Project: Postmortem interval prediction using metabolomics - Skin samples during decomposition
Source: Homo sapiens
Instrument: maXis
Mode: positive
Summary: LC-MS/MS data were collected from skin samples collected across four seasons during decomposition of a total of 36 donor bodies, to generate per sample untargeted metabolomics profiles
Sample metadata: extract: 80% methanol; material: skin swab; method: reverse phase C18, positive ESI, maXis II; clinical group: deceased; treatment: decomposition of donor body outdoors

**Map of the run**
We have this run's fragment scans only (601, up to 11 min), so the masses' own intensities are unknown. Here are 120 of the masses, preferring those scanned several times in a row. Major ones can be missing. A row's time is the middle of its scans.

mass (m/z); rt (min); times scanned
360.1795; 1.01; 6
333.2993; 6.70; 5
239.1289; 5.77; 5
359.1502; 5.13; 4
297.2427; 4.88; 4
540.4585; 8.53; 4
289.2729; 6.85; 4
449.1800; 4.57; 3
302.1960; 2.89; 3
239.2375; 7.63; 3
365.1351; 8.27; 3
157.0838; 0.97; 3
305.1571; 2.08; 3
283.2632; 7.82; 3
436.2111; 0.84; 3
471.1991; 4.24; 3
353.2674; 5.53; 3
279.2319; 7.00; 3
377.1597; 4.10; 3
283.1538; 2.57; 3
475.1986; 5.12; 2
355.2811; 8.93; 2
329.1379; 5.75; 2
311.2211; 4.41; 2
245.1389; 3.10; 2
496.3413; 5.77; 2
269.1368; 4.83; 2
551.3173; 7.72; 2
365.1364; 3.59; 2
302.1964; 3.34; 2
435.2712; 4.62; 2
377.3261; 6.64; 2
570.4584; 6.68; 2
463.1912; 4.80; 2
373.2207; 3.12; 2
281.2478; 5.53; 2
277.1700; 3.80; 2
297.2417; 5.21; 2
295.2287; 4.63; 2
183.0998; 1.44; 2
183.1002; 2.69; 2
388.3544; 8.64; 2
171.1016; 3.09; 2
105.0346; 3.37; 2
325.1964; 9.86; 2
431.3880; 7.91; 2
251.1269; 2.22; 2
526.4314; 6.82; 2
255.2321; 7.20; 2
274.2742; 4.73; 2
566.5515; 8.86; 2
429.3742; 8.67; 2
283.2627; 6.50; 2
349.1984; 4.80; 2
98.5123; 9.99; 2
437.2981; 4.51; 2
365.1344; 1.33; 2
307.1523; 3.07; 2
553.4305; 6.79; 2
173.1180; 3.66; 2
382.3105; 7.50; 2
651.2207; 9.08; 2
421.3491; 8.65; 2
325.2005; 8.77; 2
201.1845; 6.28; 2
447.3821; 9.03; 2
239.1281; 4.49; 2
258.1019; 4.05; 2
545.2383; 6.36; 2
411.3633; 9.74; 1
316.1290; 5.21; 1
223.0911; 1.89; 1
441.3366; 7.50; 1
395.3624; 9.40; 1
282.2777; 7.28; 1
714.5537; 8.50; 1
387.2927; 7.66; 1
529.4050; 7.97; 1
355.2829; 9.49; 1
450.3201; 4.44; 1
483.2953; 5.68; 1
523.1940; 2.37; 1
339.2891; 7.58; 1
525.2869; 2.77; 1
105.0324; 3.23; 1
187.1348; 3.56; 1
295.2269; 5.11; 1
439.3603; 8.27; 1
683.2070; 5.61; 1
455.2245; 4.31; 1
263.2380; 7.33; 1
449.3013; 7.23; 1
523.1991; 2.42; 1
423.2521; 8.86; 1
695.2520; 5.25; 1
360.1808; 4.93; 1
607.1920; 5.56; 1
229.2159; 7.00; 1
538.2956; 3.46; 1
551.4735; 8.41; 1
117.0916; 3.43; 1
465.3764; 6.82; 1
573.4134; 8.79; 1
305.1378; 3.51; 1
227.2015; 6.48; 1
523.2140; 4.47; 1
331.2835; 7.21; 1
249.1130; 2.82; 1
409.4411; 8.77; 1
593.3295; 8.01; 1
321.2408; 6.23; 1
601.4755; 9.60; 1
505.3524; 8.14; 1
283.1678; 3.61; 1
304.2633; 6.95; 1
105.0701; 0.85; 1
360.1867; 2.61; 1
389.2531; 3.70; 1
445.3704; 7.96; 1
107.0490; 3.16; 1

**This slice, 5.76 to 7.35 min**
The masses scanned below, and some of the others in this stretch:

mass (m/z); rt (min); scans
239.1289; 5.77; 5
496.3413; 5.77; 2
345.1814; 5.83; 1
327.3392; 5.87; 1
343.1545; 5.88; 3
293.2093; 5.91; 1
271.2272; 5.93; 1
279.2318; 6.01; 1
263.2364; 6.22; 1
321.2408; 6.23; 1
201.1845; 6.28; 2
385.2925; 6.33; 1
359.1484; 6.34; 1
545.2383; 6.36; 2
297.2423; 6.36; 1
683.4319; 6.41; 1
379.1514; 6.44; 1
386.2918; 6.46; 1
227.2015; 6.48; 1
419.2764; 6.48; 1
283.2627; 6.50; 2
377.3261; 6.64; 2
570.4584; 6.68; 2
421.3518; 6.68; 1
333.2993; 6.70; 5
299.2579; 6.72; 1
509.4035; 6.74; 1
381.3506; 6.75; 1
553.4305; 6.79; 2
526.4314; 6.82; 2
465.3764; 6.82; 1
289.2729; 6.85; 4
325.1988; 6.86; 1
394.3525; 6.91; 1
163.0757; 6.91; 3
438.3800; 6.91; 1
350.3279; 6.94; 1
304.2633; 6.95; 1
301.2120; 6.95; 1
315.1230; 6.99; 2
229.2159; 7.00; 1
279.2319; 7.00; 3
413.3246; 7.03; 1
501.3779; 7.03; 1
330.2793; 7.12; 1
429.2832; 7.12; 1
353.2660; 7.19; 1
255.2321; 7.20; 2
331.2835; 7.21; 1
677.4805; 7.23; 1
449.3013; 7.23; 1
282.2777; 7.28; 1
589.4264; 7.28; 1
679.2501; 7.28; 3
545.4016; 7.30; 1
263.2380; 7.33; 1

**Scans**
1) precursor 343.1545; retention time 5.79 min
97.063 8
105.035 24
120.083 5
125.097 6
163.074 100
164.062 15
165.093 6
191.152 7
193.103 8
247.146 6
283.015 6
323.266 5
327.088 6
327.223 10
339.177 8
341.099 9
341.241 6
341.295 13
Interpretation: Tentatively Di(propylene glycol) dibenzoate, CC(COCC(C)OC(=O)c1ccccc1)OC(=O)c1ccccc1 (C20H22O5, [M+H]+). (p = 0.54).
Candidates for C20H22O5 [M+H]+, with the chance of each:
  54% Di(propylene glycol) dibenzoate, CC(COCC(C)OC(=O)c1ccccc1)OC(=O)c1ccccc1
  6% 2-(2-benzoyloxypropoxy)propyl benzoate, CC(COC(=O)c1ccccc1)OCC(C)OC(=O)c1ccccc1
  5% 3-(3-benzoyloxypropoxy)propyl benzoate, O=C(OCCCOCCCOC(=O)c1ccccc1)c1ccccc1
  35% not listed
Fragment ions:
  97.063 C6H9O+
  105.035 C7H5O+
  125.097 C8H13O+
  163.074 C10H11O2+ loss of C10H12O3
  193.103 C15H13+ loss of C5H10O5
  247.146 C19H19+ loss of CH4O5

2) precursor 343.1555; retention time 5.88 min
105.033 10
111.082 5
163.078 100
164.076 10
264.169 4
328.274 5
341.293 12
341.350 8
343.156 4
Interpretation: Composition C20H23O5+; not identified further. A better scan would help confirm this. Much of the strong signal is not assigned to this ion.

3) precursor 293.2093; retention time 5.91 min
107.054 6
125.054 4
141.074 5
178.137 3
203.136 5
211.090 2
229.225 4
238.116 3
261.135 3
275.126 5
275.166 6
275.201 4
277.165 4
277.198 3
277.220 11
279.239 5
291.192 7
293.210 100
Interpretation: Composition C18H29O3+; not identified further. A better scan would help confirm this.

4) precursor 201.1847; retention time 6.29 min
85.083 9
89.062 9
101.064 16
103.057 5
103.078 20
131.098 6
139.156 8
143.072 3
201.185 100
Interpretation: Ion C12H25O2+, likely [M+H]+ of C12H24O2; structure open.

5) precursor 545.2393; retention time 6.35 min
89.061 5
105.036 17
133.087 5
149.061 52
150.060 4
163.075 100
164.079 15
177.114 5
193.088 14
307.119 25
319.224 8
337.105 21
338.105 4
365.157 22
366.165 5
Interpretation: Ion C29H37O10+, likely [M+H]+ of C29H36O10; structure open. This ion alone may not settle the call. (p = 0.71).
Fragment ions:
  89.061 C4H9O2+
  133.087 C6H13O3+
  149.061 C9H9O2+
  163.075 C10H11O2+
  177.114 C8H17O4+
  193.088 C11H13O3+
  307.119 C16H19O6+
  319.224 C20H31O3+
  337.105 C20H17O5+

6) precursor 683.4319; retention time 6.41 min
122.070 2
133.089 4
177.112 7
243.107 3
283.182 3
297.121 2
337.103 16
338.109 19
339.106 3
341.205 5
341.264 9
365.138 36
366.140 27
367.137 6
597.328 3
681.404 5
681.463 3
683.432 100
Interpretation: Unassigned.

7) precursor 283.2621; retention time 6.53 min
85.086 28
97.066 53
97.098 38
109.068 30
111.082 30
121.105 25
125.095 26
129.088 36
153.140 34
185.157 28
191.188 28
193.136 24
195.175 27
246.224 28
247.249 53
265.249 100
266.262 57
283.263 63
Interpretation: Best ion formula, uncertain: C18H35O2+. Much of the strong signal is not assigned to this ion.

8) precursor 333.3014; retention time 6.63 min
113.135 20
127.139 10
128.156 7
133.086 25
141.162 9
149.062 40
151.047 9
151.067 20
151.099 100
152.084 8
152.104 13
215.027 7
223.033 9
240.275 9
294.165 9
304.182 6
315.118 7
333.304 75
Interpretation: Best ion formula, uncertain: C19H41O4+. A better scan would help confirm this. Much of the strong signal is not assigned to this ion.

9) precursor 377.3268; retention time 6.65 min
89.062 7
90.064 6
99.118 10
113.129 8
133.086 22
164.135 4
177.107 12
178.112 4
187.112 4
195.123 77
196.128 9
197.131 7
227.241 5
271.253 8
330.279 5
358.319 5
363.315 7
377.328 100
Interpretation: Best ion formula, uncertain: C21H45O5+. (p = 0.62). Likely class: Organooxygen compounds.
Candidates for C21H44O5 [M+H]+, with the chance of each:
  38% 2-[2-[2-(2-tridecoxyethoxy)ethoxy]ethoxy]ethanol, CCCCCCCCCCCCCOCCOCCOCCOCCO
  5% 1-[2-[2-[2-(2-hexoxyethoxy)ethoxy]ethoxy]ethoxy]heptane, CCCCCCCOCCOCCOCCOCCOCCCCCC
  4% 1-[2-[2-[2-(2-pentoxyethoxy)ethoxy]ethoxy]ethoxy]octane, CCCCCCCCOCCOCCOCCOCCOCCCCC
  53% not listed
Fragment ions:
  99.118 C7H15+
  195.123 C8H19O5+ loss of C13H26
  377.328 precursor

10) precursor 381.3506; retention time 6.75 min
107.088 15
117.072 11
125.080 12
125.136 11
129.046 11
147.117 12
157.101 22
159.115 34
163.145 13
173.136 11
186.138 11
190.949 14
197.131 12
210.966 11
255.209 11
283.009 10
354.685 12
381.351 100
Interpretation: Best ion formula, uncertain: C28H45+. A better scan would help confirm this. Much of the strong signal is not assigned to this ion.

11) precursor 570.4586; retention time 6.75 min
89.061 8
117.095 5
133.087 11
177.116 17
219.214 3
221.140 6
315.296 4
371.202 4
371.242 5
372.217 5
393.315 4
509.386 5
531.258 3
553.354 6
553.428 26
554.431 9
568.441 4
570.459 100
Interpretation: Composition C29H64NO9+; not identified further. A better scan would help confirm this.

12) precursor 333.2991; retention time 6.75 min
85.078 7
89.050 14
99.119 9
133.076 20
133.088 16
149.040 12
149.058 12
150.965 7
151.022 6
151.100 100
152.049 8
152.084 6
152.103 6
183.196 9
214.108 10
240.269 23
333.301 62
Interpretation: Best ion formula, uncertain: C19H41O4+. Much of the strong signal is not assigned to this ion.

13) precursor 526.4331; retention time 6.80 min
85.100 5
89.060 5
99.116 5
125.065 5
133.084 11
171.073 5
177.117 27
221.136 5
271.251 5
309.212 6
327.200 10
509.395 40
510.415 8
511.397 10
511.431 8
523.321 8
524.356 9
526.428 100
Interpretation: Best ion formula, uncertain: C27H60NO8+. A better scan would help confirm this.

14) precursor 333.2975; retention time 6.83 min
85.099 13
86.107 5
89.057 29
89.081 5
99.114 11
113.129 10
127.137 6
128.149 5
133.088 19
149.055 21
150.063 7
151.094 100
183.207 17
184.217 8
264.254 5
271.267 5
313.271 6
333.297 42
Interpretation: Best ion formula, uncertain: C19H41O4+. A better scan would help confirm this. Much of the strong signal is not assigned to this ion.

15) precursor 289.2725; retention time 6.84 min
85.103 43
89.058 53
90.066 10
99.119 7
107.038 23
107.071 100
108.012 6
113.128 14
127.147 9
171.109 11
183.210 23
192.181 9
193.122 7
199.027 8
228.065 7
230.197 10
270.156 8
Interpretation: Ion C17H37O3+, likely [M+H]+ of C17H36O3; structure open. A better scan would help confirm this. (p = 0.89).
Candidates for C17H36O3 [M+H]+, with the chance of each:
  10% 2-(2-tridecoxyethoxy)ethanol, CCCCCCCCCCCCCOCCOCCO
  90% not listed
Fragment ions:
  85.103 C6H13+
  107.071 C4H11O3+ loss of C13H26
  127.147 C9H19+ loss of C8H18O3
  183.210 C13H27+ loss of C4H10O3

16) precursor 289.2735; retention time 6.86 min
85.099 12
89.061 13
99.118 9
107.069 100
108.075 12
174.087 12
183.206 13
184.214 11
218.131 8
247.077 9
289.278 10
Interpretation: Ion C17H37O3+, likely [M+H]+ of C17H36O3; structure open. A better scan would help confirm this. (p = 0.79).
Fragment ions:
  85.099 C6H13+
  99.118 C7H15+ loss of C10H22O3
  107.069 C4H11O3+ loss of C13H26

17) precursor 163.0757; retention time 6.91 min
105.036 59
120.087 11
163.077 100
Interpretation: Composition C10H11O2+; not identified further. A better scan would help confirm this.

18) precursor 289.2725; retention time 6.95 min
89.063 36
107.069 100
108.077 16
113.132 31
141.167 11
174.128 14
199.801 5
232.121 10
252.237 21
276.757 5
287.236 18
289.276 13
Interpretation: Ion C17H37O3+, likely [M+H]+ of C17H36O3; structure open. A better scan would help confirm this. (p = 0.89).
Candidates for C17H36O3 [M+H]+, with the chance of each:
  10% 2-(2-tridecoxyethoxy)ethanol, CCCCCCCCCCCCCOCCOCCO
  90% not listed
Fragment ions:
  107.069 C4H11O3+ loss of C13H26
  113.132 C8H17+ loss of C9H20O3
  289.276 precursor

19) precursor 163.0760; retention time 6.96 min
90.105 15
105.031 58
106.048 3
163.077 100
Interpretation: Composition C10H11O2+; not identified further. A better scan would help confirm this.

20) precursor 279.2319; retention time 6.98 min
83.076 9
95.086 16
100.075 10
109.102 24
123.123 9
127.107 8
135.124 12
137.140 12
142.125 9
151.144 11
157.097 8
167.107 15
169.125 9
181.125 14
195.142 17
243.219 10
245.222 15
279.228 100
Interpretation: Low-mass fragments fit 109.102 C8H13+, 95.086 C7H11+.

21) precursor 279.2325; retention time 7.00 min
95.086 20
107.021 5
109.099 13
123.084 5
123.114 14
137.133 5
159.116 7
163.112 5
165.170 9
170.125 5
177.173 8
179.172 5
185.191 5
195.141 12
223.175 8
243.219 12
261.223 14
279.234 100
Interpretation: Best ion formula, uncertain: C18H31O2+.

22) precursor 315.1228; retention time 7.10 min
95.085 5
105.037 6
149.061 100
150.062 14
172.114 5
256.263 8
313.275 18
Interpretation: Tentatively Diethylene glycol dibenzoate, O=C(OCCOCCOC(=O)c1ccccc1)c1ccccc1 (C18H18O5, [M+H]+). A better scan would help confirm this. (p = 0.62).
Candidates for C18H18O5 [M+H]+, with the chance of each:
  62% Diethylene glycol dibenzoate, O=C(OCCOCCOC(=O)c1ccccc1)c1ccccc1
  38% not listed
Fragment ions:
  95.085 C7H11+
  149.061 C9H9O2+ loss of C9H10O3

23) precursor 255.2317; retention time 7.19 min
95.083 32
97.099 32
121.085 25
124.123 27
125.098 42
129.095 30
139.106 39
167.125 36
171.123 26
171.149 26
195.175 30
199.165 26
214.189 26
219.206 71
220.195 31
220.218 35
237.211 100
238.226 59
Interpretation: Precursor loses H2O + NH3 to 220.195. Low-mass fragments fit 125.098 C8H13O+.

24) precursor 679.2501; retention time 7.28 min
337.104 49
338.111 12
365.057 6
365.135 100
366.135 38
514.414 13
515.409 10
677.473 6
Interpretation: Formula candidates: C40H39O10+, score 0.29.

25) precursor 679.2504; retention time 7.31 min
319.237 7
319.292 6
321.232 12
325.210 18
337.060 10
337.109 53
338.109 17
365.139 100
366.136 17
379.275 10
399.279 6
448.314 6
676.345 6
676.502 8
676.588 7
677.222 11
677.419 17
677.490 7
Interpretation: No confident match or formula.

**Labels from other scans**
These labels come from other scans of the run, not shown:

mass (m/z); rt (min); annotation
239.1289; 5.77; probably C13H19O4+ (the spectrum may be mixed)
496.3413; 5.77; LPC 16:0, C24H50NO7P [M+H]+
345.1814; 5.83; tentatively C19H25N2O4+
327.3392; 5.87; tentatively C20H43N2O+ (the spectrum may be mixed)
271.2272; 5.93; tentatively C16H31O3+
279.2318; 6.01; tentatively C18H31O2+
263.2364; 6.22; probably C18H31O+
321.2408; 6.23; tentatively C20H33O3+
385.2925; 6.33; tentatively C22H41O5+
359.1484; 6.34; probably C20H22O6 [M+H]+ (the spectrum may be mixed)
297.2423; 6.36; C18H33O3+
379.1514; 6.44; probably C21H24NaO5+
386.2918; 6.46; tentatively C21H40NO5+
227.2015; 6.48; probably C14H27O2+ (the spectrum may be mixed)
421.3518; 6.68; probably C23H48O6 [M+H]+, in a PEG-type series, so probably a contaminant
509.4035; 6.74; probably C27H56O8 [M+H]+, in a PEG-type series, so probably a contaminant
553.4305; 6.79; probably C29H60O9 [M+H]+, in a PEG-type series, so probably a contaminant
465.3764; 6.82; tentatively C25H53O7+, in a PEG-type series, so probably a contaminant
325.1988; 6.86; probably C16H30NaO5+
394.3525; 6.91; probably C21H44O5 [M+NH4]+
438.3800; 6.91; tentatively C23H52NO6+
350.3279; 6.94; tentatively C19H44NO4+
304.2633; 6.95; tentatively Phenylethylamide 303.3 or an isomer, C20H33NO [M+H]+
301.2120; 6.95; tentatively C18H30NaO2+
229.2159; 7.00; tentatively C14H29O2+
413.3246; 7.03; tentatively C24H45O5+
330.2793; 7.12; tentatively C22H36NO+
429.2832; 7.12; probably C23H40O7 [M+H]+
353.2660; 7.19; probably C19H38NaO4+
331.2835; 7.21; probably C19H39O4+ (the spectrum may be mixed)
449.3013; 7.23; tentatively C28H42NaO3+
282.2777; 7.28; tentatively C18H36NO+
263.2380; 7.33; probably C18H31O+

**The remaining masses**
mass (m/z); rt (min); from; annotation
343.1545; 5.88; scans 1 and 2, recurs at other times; tentatively Di(propylene glycol) dibenzoate, C20H22O5 [M+H]+, usually a lab contaminant (perhaps background, or a peak's tail)
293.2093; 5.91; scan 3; probably C18H29O3+
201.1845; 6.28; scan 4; probably C12H24O2 [M+H]+
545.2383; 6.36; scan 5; probably C29H36O10 [M+H]+
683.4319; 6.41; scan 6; unknown
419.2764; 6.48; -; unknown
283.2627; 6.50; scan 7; tentatively C18H35O2+ (the spectrum may be mixed)
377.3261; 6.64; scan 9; tentatively C21H45O5+, in a PEG-type series, so probably a contaminant
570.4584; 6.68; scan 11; probably C29H64NO9+
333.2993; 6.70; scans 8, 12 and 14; tentatively C19H41O4+ (the spectrum may be mixed), in a PEG-type series, so probably a contaminant
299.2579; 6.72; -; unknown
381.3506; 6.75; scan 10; tentatively C28H45+ (the spectrum may be mixed)
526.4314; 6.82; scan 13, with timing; probably [M+NH4]+ of the molecule that gives 509.4035 (C27H56O8), in a PEG-type series, so probably a contaminant
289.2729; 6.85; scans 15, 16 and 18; probably C17H36O3 [M+H]+, in a PEG-type series, so probably a contaminant
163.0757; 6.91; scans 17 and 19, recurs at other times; probably C10H11O2+ (perhaps background, or a peak's tail)
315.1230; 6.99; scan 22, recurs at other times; tentatively Diethylene glycol dibenzoate, C18H18O5 [M+H]+, usually a lab contaminant (perhaps background, or a peak's tail)
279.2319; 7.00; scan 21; tentatively C18H31O2+
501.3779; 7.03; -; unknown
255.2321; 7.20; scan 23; unknown
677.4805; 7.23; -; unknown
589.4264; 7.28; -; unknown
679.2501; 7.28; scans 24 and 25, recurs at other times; unknown (perhaps background, or a peak's tail)
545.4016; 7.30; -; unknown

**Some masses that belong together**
- At 6.74 min, 2 masses probably come from one molecule, C27H56O8, in a PEG-type series, so probably a contaminant: 509.4035 [M+H]+ and 526.4314 [M+NH4]+.